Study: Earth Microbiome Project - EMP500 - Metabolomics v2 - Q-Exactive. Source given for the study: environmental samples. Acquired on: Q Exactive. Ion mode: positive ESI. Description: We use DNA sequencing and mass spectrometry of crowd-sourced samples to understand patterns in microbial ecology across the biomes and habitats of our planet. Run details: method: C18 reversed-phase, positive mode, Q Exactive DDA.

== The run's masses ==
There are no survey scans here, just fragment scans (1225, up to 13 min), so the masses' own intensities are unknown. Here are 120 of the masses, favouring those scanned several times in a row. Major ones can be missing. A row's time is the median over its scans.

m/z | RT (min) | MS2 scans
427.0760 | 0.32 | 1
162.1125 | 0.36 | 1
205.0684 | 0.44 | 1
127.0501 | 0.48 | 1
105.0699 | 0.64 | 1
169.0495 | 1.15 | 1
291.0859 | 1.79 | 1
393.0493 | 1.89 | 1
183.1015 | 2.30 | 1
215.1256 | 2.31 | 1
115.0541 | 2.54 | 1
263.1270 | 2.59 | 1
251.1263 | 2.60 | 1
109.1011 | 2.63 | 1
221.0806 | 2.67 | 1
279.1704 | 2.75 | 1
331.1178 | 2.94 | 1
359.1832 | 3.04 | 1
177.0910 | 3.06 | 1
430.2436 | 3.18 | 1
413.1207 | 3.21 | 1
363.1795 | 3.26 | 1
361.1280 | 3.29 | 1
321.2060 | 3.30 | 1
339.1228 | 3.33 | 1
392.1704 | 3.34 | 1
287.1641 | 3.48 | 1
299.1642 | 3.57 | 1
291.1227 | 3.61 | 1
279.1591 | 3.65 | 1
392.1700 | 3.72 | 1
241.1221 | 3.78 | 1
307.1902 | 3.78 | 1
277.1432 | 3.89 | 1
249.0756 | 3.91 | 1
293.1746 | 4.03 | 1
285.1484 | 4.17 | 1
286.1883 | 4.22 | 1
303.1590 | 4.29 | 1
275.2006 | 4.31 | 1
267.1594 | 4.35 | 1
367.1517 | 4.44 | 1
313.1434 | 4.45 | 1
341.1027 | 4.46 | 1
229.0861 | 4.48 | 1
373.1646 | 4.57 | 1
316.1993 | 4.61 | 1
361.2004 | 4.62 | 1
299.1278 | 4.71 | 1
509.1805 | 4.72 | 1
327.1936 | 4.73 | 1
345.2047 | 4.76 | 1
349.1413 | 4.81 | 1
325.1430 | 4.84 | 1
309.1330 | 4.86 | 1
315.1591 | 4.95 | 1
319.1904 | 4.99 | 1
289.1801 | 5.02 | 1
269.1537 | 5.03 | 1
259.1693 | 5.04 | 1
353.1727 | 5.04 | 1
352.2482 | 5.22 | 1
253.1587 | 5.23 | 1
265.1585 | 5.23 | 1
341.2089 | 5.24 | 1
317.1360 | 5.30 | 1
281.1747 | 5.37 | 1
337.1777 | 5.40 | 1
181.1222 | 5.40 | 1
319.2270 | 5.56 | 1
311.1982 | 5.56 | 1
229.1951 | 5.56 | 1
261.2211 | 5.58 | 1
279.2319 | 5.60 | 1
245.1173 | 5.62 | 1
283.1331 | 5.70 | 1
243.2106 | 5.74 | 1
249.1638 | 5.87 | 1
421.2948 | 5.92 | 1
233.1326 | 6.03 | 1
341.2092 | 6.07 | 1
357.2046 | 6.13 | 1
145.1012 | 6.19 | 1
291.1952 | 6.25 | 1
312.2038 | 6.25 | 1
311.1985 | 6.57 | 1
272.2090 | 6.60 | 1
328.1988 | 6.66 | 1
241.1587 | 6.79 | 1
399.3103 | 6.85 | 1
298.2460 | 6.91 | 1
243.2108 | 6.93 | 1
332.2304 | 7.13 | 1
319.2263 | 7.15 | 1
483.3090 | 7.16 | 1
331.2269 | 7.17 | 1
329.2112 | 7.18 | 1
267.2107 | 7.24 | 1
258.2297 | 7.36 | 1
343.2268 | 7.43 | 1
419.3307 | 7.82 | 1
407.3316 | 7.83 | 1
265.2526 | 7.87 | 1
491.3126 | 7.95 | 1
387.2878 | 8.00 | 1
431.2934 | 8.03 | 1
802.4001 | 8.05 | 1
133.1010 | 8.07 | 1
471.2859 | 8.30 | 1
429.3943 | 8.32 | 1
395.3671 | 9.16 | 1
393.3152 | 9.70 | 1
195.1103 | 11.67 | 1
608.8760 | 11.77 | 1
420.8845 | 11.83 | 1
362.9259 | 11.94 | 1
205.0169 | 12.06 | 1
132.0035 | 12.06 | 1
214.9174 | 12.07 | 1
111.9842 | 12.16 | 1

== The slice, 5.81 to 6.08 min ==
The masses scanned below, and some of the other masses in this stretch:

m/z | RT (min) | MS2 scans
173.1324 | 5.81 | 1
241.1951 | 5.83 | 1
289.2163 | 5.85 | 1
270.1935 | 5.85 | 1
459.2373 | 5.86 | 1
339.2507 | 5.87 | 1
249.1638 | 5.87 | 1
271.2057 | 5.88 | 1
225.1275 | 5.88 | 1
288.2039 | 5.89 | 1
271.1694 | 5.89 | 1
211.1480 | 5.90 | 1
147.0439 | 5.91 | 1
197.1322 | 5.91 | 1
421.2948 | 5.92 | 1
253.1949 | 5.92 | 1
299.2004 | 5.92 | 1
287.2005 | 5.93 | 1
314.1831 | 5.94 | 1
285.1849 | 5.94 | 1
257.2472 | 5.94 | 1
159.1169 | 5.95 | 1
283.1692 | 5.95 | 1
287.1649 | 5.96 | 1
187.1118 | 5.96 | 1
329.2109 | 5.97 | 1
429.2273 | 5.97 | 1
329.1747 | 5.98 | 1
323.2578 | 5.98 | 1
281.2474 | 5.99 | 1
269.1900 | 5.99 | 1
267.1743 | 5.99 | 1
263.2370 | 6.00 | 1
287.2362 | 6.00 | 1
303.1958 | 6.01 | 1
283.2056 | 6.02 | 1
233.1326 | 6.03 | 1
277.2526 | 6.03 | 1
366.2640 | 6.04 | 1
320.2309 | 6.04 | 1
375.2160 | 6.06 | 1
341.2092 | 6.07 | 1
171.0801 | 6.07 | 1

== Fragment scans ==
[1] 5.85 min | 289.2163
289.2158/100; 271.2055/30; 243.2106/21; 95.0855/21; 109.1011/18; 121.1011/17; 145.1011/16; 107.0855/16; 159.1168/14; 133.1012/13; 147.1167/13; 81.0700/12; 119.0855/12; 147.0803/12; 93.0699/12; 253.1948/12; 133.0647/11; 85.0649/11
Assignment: Ion formula C19H29O2+; adduct and structure open. (p = 1.00).
Peak formulas, by exact mass: 289.2158 = C19H29O2+ precursor; 271.2055 = C19H27O+ (loss of H2O); 253.1948 = C19H25+ (loss of 2 H2O); 243.2106 = C18H27+ (loss of CH2O2); 147.0803 = C10H11O+; 133.0647 = C9H9O+; 119.0855 = C9H11+; 109.1011 = C8H13+; 107.0855 = C8H11+; 95.0855 = C7H11+; 93.0699 = C7H9+; 85.0649 = C5H9O+; 81.0700 = C6H9+

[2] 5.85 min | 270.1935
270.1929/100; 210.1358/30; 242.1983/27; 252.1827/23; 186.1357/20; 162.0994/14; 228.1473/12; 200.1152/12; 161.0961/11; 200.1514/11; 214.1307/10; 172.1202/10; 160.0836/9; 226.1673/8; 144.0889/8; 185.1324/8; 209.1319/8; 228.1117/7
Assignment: Losses from the precursor: H2O to 252.1827, CO to 242.1983, C3H6 to 228.1473, C4H8 to 214.1307.

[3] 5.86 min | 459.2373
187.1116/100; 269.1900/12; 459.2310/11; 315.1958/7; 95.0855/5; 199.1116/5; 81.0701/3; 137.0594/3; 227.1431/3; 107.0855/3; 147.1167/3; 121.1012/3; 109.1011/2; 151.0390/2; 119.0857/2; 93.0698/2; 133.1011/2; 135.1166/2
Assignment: Tentative composition C26H35O7+. (p = 0.80).
Peak formulas, by exact mass: 315.1958 = C20H27O3+; 269.1900 = C19H25O+; 199.1116 = C14H15O+; 187.1116 = C13H15O+; 95.0855 = C7H11+

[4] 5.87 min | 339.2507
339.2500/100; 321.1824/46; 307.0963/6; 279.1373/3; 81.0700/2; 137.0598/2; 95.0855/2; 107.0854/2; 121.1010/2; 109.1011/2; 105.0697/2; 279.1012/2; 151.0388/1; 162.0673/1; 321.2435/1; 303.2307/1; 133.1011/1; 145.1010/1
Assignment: Fragments with one fitting formula: 137.0598 C8H9O2+, 81.0700 C6H9+.

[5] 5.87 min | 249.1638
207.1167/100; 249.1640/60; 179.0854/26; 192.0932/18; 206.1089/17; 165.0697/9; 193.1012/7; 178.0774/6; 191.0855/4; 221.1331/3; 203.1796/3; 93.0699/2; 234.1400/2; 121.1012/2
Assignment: Ion formula C19H21+; adduct and structure open. (p = 0.98).
Peak formulas, by exact mass: 249.1640 = C19H21+ precursor; 207.1167 = C16H15+ (loss of C3H6); 206.1089 = C16H14+•; 193.1012 = C15H13+ (loss of C4H8); 192.0932 = C15H12+•; 179.0854 = C14H11+ (loss of C5H10); 165.0697 = C13H9+ (loss of C6H12)

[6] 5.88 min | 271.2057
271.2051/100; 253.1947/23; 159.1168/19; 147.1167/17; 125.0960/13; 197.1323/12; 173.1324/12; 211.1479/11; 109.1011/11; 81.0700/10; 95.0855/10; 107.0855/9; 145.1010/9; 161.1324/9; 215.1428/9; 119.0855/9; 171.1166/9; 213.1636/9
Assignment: Ion formula C19H27O+; adduct and structure open. (p = 1.00).
Peak formulas, by exact mass: 271.2051 = C19H27O+ precursor; 253.1947 = C19H25+ (loss of H2O); 215.1428 = C15H19O+ (loss of C4H8); 213.1636 = C16H21+ (loss of C3H6O); 211.1479 = C16H19+ (loss of C3H8O); 197.1323 = C15H17+ (loss of C4H10O); 173.1324 = C13H17+ (loss of C6H10O); 171.1166 = C13H15+; 161.1324 = C12H17+; 125.0960 = C8H13O+; 119.0855 = C9H11+; 109.1011 = C8H13+; 107.0855 = C8H11+; 95.0855 = C7H11+; 81.0700 = C6H9+

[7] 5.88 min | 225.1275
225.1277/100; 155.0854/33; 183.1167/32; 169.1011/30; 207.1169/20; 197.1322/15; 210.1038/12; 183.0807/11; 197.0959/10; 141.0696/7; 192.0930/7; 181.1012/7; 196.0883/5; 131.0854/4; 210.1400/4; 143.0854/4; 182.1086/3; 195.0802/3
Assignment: Ion formula C16H17O+; adduct and structure open. (p = 1.00).
Peak formulas, by exact mass: 225.1277 = C16H17O+ precursor; 210.1038 = C15H14O+•; 207.1169 = C16H15+ (loss of H2O); 197.1322 = C15H17+ (loss of CO); 197.0959 = C14H13O+ (loss of C2H4); 196.0883 = C14H12O+•; 195.0802 = C14H11O+ (loss of C2H6); 192.0930 = C15H12+•; 183.1167 = C14H15+ (loss of C2H2O); 183.0807 = C13H11O+ (loss of C3H6); 182.1086 = C14H14+•; 181.1012 = C14H13+ (loss of C2H4O); 169.1011 = C13H13+ (loss of C3H4O); 155.0854 = C12H11+ (loss of C4H6O); 143.0854 = C11H11+ (loss of C5H6O); 141.0696 = C11H9+ (loss of C5H8O)

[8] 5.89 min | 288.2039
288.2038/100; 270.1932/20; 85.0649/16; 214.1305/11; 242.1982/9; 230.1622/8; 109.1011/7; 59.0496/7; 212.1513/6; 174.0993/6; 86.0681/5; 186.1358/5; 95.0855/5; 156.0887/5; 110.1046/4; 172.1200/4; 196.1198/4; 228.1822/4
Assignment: Ion formula C19H27O2+; adduct and structure open. What was isolated is the M+1 isotope of that ion.

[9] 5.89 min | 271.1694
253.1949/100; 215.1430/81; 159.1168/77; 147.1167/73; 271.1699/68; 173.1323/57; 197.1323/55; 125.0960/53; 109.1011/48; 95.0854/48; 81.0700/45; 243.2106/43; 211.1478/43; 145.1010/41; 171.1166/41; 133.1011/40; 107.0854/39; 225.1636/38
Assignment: Tentative composition C18H23O2+. (p = 0.78).
Peak formulas, by exact mass: 271.1699 = C18H23O2+ precursor; 225.1636 = C17H21+ (loss of CH2O2); 215.1430 = C15H19O+ (loss of C3H4O); 211.1478 = C16H19+ (loss of C2H4O2); 197.1323 = C15H17+ (loss of C3H6O2); 173.1323 = C13H17+ (loss of C5H6O2); 171.1166 = C13H15+; 125.0960 = C8H13O+; 109.1011 = C8H13+; 107.0854 = C8H11+; 95.0854 = C7H11+; 81.0700 = C6H9+

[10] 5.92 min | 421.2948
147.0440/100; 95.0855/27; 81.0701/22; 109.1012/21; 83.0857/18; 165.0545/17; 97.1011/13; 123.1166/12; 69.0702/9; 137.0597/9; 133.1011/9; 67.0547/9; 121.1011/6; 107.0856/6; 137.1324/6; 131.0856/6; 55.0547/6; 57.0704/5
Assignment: Ion formula C25H41O5+; adduct and structure open. (p = 0.99).
Peak formulas, by exact mass: 165.0545 = C9H9O3+; 147.0440 = C9H7O2+; 137.1324 = C10H17+; 137.0597 = C8H9O2+; 123.1166 = C9H15+; 109.1012 = C8H13+; 107.0856 = C8H11+; 97.1011 = C7H13+; 95.0855 = C7H11+; 83.0857 = C6H11+; 81.0701 = C6H9+; 69.0702 = C5H9+; 67.0547 = C5H7+; 57.0704 = C4H9+; 55.0547 = C4H7+

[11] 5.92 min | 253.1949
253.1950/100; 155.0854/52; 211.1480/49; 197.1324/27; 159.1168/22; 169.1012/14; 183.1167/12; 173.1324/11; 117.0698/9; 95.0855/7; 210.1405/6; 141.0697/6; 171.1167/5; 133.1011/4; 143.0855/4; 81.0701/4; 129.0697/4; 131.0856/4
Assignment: Ion formula C19H25+; adduct and structure open. (p = 1.00).
Peak formulas, by exact mass: 253.1950 = C19H25+ precursor; 211.1480 = C16H19+ (loss of C3H6); 210.1405 = C16H18+•; 197.1324 = C15H17+ (loss of C4H8); 183.1167 = C14H15+ (loss of C5H10); 173.1324 = C13H17+ (loss of C6H8); 171.1167 = C13H15+ (loss of C6H10); 169.1012 = C13H13+ (loss of C6H12); 155.0854 = C12H11+ (loss of C7H14); 143.0855 = C11H11+; 141.0697 = C11H9+; 129.0697 = C10H9+; 117.0698 = C9H9+; 95.0855 = C7H11+; 81.0701 = C6H9+

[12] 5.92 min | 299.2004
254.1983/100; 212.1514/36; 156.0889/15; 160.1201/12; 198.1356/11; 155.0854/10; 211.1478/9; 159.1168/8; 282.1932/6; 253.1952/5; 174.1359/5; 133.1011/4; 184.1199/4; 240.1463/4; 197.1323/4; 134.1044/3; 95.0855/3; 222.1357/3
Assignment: Tentative composition C20H27O2+. Some main peaks are unassigned, so the spectrum may be mixed.

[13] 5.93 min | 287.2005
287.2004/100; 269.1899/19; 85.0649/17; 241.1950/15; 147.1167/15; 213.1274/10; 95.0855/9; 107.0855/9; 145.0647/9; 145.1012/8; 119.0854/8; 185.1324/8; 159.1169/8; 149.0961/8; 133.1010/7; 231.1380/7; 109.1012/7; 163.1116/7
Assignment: Ion formula C19H27O2+; adduct and structure open. (p = 1.00).
Peak formulas, by exact mass: 287.2004 = C19H27O2+ precursor; 269.1899 = C19H25O+ (loss of H2O); 241.1950 = C18H25+ (loss of CH2O2); 231.1380 = C15H19O2+ (loss of C4H8); 213.1274 = C15H17O+ (loss of C4H10O); 185.1324 = C14H17+; 163.1116 = C11H15O+; 149.0961 = C10H13O+; 145.0647 = C10H9O+; 119.0854 = C9H11+; 109.1012 = C8H13+; 107.0855 = C8H11+; 95.0855 = C7H11+; 85.0649 = C5H9O+

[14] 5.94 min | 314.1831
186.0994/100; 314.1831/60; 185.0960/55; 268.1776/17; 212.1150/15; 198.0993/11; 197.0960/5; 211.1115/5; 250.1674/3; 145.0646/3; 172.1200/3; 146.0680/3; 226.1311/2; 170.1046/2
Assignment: Tentative composition C20H25O3+. What was isolated is the M+1 isotope of that ion.

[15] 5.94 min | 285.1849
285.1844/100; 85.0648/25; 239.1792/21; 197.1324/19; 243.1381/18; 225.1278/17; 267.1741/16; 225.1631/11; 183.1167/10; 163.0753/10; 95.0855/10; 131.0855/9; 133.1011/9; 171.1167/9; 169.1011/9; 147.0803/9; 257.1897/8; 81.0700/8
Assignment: Ion formula C19H25O2+; adduct and structure open. (p = 1.00).
Peak formulas, by exact mass: 285.1844 = C19H25O2+ precursor; 267.1741 = C19H23O+ (loss of H2O); 257.1897 = C18H25O+ (loss of CO); 243.1381 = C16H19O2+ (loss of C3H6); 239.1792 = C18H23+ (loss of CH2O2); 225.1631 = C17H21+ (loss of C2H4O2); 225.1278 = C16H17O+ (loss of C3H8O); 197.1324 = C15H17+ (loss of C4H8O2); 183.1167 = C14H15+; 171.1167 = C13H15+; 169.1011 = C13H13+; 163.0753 = C10H11O2+; 147.0803 = C10H11O+; 95.0855 = C7H11+; 85.0648 = C5H9O+; 81.0700 = C6H9+

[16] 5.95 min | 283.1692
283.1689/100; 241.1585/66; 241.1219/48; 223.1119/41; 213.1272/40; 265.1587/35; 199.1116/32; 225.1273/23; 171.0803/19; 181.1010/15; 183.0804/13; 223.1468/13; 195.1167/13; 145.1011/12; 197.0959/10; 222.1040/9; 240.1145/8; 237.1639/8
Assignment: Ion formula C19H23O2+; adduct and structure open. May be an in-source fragment. (p = 1.00).
Peak formulas, by exact mass: 283.1689 = C19H23O2+ precursor; 265.1587 = C19H21O+ (loss of H2O); 241.1585 = C17H21O+ (loss of C2H2O); 241.1219 = C16H17O2+ (loss of C3H6); 240.1145 = C16H16O2+•; 237.1639 = C18H21+ (loss of CH2O2); 225.1273 = C16H17O+ (loss of C3H6O); 223.1119 = C16H15O+ (loss of C3H8O); 222.1040 = C16H14O+•; 213.1272 = C15H17O+ (loss of C4H6O); 199.1116 = C14H15O+ (loss of C5H8O); 197.0959 = C14H13O+ (loss of C5H10O); 195.1167 = C15H15+ (loss of C4H8O2); 183.0804 = C13H11O+; 181.1010 = C14H13+; 171.0803 = C12H11O+

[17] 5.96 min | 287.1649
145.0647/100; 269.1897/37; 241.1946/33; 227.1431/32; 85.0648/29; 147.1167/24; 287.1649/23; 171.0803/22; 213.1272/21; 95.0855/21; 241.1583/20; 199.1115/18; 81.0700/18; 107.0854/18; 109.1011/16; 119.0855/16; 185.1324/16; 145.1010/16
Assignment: Tentative composition C18H23O3+. May be an in-source fragment. (p = 0.56).
Peak formulas, by exact mass: 287.1649 = C18H23O3+ precursor; 241.1583 = C17H21O+ (loss of CH2O2); 227.1431 = C16H19O+ (loss of C2H4O2); 213.1272 = C15H17O+ (loss of C3H6O2); 199.1115 = C14H15O+ (loss of C4H8O2); 185.1324 = C14H17+; 171.0803 = C12H11O+; 145.0647 = C10H9O+; 119.0855 = C9H11+; 109.1011 = C8H13+; 107.0854 = C8H11+; 95.0855 = C7H11+; 85.0648 = C5H9O+; 81.0700 = C6H9+

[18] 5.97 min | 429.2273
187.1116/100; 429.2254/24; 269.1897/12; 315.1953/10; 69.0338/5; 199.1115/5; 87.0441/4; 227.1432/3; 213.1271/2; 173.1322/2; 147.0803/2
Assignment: Tentative composition C25H33O6+. (p = 0.61).
Peak formulas, by exact mass: 429.2254 = C25H33O6+ precursor; 315.1953 = C20H27O3+; 269.1897 = C19H25O+; 199.1115 = C14H15O+; 187.1116 = C13H15O+; 87.0441 = C4H7O2+; 69.0338 = C4H5O+

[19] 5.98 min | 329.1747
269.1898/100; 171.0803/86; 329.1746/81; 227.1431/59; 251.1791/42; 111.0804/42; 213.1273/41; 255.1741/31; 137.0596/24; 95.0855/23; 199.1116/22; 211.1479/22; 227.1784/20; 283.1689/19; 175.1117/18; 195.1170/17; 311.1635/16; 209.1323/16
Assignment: Ion formula C20H25O4+; adduct and structure open. (p = 0.99).
Peak formulas, by exact mass: 329.1746 = C20H25O4+ precursor; 311.1635 = C20H23O3+ (loss of H2O); 283.1689 = C19H23O2+ (loss of CH2O2); 255.1741 = C18H23O+ (loss of C2H2O3); 251.1791 = C19H23+ (loss of CH2O4); 227.1784 = C17H23+; 227.1431 = C16H19O+; 213.1273 = C15H17O+; 211.1479 = C16H19+; 209.1323 = C16H17+; 199.1116 = C14H15O+; 195.1170 = C15H15+; 175.1117 = C12H15O+; 171.0803 = C12H11O+; 137.0596 = C8H9O2+; 111.0804 = C7H11O+; 95.0855 = C7H11+

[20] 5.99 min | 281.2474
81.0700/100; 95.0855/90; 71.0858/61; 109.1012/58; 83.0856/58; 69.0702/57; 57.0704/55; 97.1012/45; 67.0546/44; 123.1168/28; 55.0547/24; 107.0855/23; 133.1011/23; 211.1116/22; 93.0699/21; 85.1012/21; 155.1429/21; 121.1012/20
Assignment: Ion formula C18H33O2+; adduct and structure open. (p = 1.00).
Peak formulas, by exact mass: 155.1429 = C10H19O+; 123.1168 = C9H15+; 109.1012 = C8H13+; 107.0855 = C8H11+; 97.1012 = C7H13+; 95.0855 = C7H11+; 93.0699 = C7H9+; 85.1012 = C6H13+; 83.0856 = C6H11+; 81.0700 = C6H9+; 71.0858 = C5H11+; 69.0702 = C5H9+; 67.0546 = C5H7+; 57.0704 = C4H9+; 55.0547 = C4H7+

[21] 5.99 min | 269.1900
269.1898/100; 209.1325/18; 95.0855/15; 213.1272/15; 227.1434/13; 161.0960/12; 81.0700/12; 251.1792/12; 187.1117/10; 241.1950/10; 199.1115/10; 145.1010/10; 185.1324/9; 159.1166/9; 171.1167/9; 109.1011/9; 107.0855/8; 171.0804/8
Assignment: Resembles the [M+H-2H2O]+ spectrum of 7-hydroxy-10-(hydroxymethyl)-4,8,11,15-tetramethylbicyclo[11.2.0]pentadeca-4,8,14-trien-6-one (CC1=CC(=O)C(O)C(C)=CC(CO)C(C)CC2C=C(C)C2CC1, m/z 283.2056); the precursor differs by -CH2. Ion formula C19H25O+. The formula is firmer than the structure.
Peak formulas, by exact mass: 269.1898 = C19H25O+ precursor; 251.1792 = C19H23+ (loss of H2O); 241.1950 = C18H25+ (loss of CO); 227.1434 = C16H19O+ (loss of C3H6); 213.1272 = C15H17O+ (loss of C4H8); 209.1325 = C16H17+ (loss of C3H8O); 199.1115 = C14H15O+ (loss of C5H10); 187.1117 = C13H15O+ (loss of C6H10); 185.1324 = C14H17+ (loss of C5H8O); 171.1167 = C13H15+ (loss of C6H10O); 171.0804 = C12H11O+ (loss of C7H14); 161.0960 = C11H13O+; 109.1011 = C8H13+; 107.0855 = C8H11+; 95.0855 = C7H11+; 81.0700 = C6H9+

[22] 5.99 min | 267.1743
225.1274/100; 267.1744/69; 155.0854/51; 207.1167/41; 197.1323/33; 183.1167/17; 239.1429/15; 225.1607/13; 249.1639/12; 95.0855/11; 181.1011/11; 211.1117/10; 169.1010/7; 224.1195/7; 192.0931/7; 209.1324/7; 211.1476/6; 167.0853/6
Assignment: Ion formula C19H23O+; adduct and structure open. (p = 1.00).
Peak formulas, by exact mass: 267.1744 = C19H23O+ precursor; 249.1639 = C19H21+ (loss of H2O); 239.1429 = C17H19O+ (loss of C2H4); 225.1274 = C16H17O+ (loss of C3H6); 211.1476 = C16H19+ (loss of C3H4O); 211.1117 = C15H15O+ (loss of C4H8); 209.1324 = C16H17+ (loss of C3H6O); 207.1167 = C16H15+ (loss of C3H8O); 197.1323 = C15H17+ (loss of C4H6O); 183.1167 = C14H15+ (loss of C5H8O); 181.1011 = C14H13+ (loss of C5H10O); 169.1010 = C13H13+ (loss of C6H10O); 167.0853 = C13H11+; 155.0854 = C12H11+; 95.0855 = C7H11+

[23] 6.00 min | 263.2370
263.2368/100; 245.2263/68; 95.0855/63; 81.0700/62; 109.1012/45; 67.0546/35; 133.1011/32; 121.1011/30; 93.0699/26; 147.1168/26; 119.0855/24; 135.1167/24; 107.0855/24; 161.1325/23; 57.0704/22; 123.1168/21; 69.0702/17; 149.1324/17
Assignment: Ion formula C18H31O+; adduct and structure open. (p = 1.00). Likely class: Fatty Acyls.
Peak formulas, by exact mass: 263.2368 = C18H31O+ precursor; 245.2263 = C18H29+ (loss of H2O); 161.1325 = C12H17+; 149.1324 = C11H17+; 135.1167 = C10H15+; 123.1168 = C9H15+; 119.0855 = C9H11+; 109.1012 = C8H13+; 107.0855 = C8H11+; 95.0855 = C7H11+; 93.0699 = C7H9+; 81.0700 = C6H9+; 69.0702 = C5H9+; 67.0546 = C5H7+; 57.0704 = C4H9+

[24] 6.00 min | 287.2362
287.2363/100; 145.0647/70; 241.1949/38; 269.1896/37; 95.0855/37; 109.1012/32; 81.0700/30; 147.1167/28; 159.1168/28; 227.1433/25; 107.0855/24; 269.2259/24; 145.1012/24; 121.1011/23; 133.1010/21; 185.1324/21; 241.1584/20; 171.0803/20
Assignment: Ion formula C20H31O+; adduct and structure open. (p = 0.98).
Peak formulas, by exact mass: 287.2363 = C20H31O+ precursor; 269.2259 = C20H29+ (loss of H2O); 241.1949 = C18H25+ (loss of C2H6O); 185.1324 = C14H17+; 145.0647 = C10H9O+; 109.1012 = C8H13+; 107.0855 = C8H11+; 95.0855 = C7H11+; 81.0700 = C6H9+

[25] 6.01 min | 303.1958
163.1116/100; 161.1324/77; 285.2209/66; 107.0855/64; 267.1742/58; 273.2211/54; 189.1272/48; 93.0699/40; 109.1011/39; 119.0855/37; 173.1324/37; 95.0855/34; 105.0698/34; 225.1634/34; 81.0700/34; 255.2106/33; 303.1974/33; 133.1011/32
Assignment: C19H27O3+; most likely C19H26O3 as [M+H]+. No structure assigned. (p = 0.85).
Chance of each structure for C19H26O3 [M+H]+: formestane, CC12CCC3C(CCC4=C(O)C(=O)CCC43C)C1CCC2=O: 0.14; 7-Keto-dehydroepiandrosterone, CC12CCC3C(C(=O)C=C4CC(O)CCC43C)C1CCC2=O: 0.03; none of these: 0.83
Peak formulas, by exact mass: 303.1974 = C19H27O3+ precursor; 267.1742 = C19H23O+ (loss of 2 H2O); 225.1634 = C17H21+ (loss of C2H6O3); 189.1272 = C13H17O+; 173.1324 = C13H17+; 163.1116 = C11H15O+; 161.1324 = C12H17+; 119.0855 = C9H11+; 109.1011 = C8H13+; 107.0855 = C8H11+; 105.0698 = C8H9+; 95.0855 = C7H11+; 93.0699 = C7H9+; 81.0700 = C6H9+

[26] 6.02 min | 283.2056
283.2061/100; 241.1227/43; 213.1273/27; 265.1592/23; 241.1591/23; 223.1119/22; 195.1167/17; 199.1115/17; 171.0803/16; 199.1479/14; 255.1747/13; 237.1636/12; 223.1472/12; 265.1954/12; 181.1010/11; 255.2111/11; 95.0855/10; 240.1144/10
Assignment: Ion formula C20H27O+; adduct and structure open. (p = 1.00).
Chance of each structure for C20H30O3 [M+H-2H2O]+: CC1=CC(=O)C(O)C(C)=CC(CO)C(C)CC2C=C(C)C2CC1: 0.12; none of these: 0.88
Peak formulas, by exact mass: 283.2061 = C20H27O+ precursor; 265.1954 = C20H25+ (loss of H2O); 255.2111 = C19H27+ (loss of CO); 255.1747 = C18H23O+ (loss of C2H4); 241.1591 = C17H21O+ (loss of C3H6); 237.1636 = C18H21+ (loss of C2H6O); 223.1472 = C17H19+ (loss of C3H8O); 213.1273 = C15H17O+ (loss of C5H10); 199.1479 = C15H19+ (loss of C5H8O); 199.1115 = C14H15O+ (loss of C6H12); 195.1167 = C15H15+ (loss of C5H12O); 181.1010 = C14H13+; 171.0803 = C12H11O+; 95.0855 = C7H11+

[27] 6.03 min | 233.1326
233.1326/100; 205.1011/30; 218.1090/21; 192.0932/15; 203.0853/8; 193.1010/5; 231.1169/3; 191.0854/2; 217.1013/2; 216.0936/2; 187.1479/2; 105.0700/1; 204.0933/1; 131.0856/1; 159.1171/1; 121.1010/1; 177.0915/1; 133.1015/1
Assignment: Ion formula C18H17+; adduct and structure open. (p = 0.97).
Peak formulas, by exact mass: 233.1326 = C18H17+ precursor; 218.1090 = C17H14+•; 217.1013 = C17H13+ (loss of CH4); 205.1011 = C16H13+ (loss of C2H4); 203.0853 = C16H11+ (loss of C2H6); 193.1010 = C15H13+ (loss of C3H4); 192.0932 = C15H12+•; 191.0854 = C15H11+ (loss of C3H6); 105.0700 = C8H9+

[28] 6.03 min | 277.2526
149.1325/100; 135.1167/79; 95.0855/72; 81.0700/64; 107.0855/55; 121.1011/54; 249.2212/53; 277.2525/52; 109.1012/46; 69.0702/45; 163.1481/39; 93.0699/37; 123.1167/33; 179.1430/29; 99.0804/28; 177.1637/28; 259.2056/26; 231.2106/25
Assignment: Ion formula C19H33O+; adduct and structure open. (p = 1.00).
Chance of each structure: CCCCCC(O)C=CC=CCCCCCCCC(C)=O as [M+H-H2O]+ (in silico): 0.12; 5alpha-Androstan-3beta-ol, CC12CCCC1C1CCC3CC(O)CCC3(C)C1CC2 as [M+H]+: 0.03; none of these: 0.85
Peak formulas, by exact mass: 277.2525 = C19H33O+ precursor; 249.2212 = C17H29O+ (loss of C2H4); 231.2106 = C17H27+ (loss of C2H6O); 179.1430 = C12H19O+ (loss of C7H14); 177.1637 = C13H21+; 163.1481 = C12H19+; 149.1325 = C11H17+; 135.1167 = C10H15+; 123.1167 = C9H15+; 109.1012 = C8H13+; 107.0855 = C8H11+; 99.0804 = C6H11O+; 95.0855 = C7H11+; 93.0699 = C7H9+; 81.0700 = C6H9+; 69.0702 = C5H9+

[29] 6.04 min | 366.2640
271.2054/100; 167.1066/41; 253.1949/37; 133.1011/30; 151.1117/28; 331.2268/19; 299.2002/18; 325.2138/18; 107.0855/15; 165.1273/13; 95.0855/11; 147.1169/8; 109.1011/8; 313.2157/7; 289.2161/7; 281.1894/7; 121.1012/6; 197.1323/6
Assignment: Ion formula C21H36NO4+; adduct and structure open. (p = 1.00).
Peak formulas, by exact mass: 331.2268 = C21H31O3+ (loss of H2O + NH3); 313.2157 = C21H29O2+ (loss of 2 H2O + NH3); 299.2002 = C20H27O2+; 289.2161 = C19H29O2+ (loss of C2H7NO2); 281.1894 = C20H25O+; 271.2054 = C19H27O+; 253.1949 = C19H25+; 197.1323 = C15H17+; 167.1066 = C10H15O2+; 165.1273 = C11H17O+; 151.1117 = C10H15O+; 109.1011 = C8H13+; 107.0855 = C8H11+; 95.0855 = C7H11+

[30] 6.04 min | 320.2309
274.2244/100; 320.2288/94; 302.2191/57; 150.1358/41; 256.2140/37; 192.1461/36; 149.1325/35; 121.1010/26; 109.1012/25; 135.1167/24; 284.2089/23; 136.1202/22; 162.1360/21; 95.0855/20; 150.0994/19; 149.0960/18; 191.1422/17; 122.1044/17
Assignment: Losses from the precursor: H2O to 302.2191, 2 H2O to 284.2089, CH2O2 to 274.2244, CH2O2 + H2O to 256.2140. Fragments with one fitting formula: 149.1325 C11H17+, 135.1167 C10H15+, 109.1012 C8H13+, 95.0855 C7H11+.

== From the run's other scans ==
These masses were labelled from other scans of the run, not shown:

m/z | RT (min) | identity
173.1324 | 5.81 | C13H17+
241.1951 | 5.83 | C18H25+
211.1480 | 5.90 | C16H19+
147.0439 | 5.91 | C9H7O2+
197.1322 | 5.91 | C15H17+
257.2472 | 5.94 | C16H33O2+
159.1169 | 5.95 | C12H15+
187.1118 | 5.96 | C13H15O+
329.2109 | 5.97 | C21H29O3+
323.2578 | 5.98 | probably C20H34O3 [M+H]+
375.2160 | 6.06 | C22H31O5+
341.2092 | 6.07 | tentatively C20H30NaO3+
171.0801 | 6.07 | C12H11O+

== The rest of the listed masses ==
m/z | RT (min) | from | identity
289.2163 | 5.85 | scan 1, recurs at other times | C19H29O2+ (perhaps background, or a peak's tail)
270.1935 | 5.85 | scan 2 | unknown
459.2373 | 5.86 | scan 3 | tentatively C26H35O7+
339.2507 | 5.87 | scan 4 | unknown
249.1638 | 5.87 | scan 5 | C19H21+
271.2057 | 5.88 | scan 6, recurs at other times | C19H27O+ (perhaps background, or a peak's tail)
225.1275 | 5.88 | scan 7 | C16H17O+
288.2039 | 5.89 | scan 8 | perhaps an isotope peak of C19H27O2+
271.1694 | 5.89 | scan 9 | tentatively C18H23O2+
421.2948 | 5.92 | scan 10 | C25H41O5+
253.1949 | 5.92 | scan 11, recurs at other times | C19H25+ (perhaps background, or a peak's tail)
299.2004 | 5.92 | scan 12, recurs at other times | tentatively C20H27O2+ (the spectrum may be mixed) (perhaps background, or a peak's tail)
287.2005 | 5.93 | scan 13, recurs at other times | C19H27O2+ (perhaps background, or a peak's tail)
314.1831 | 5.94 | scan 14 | perhaps an isotope peak of C20H25O3+
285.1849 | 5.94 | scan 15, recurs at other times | C19H25O2+ (perhaps background, or a peak's tail)
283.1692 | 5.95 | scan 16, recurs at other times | C19H23O2+ (perhaps background, or a peak's tail)
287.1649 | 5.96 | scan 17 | tentatively C18H23O3+
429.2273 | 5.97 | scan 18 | tentatively C25H33O6+
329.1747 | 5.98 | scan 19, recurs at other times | C20H25O4+ (perhaps background, or a peak's tail)
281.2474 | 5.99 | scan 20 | C18H33O2+
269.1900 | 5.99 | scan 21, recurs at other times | C19H25O+ (perhaps background, or a peak's tail)
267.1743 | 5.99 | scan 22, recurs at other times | C19H23O+ (perhaps background, or a peak's tail)
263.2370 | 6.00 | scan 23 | C18H31O+
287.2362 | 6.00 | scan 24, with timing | probably [M+H-2H2O]+ of the molecule that gives 323.2578 (C20H34O3)
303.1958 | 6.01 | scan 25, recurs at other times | probably C19H26O3 [M+H]+ (perhaps background, or a peak's tail)
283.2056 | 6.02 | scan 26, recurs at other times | C20H27O+ (perhaps background, or a peak's tail)
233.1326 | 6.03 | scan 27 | C18H17+
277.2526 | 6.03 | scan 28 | C19H33O+
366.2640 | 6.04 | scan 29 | C21H36NO4+
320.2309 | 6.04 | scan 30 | unknown

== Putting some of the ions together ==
- At 5.98 min, 2 masses probably come from one molecule, C20H34O3: 323.2578 [M+H]+ and 287.2362 [M+H-2H2O]+.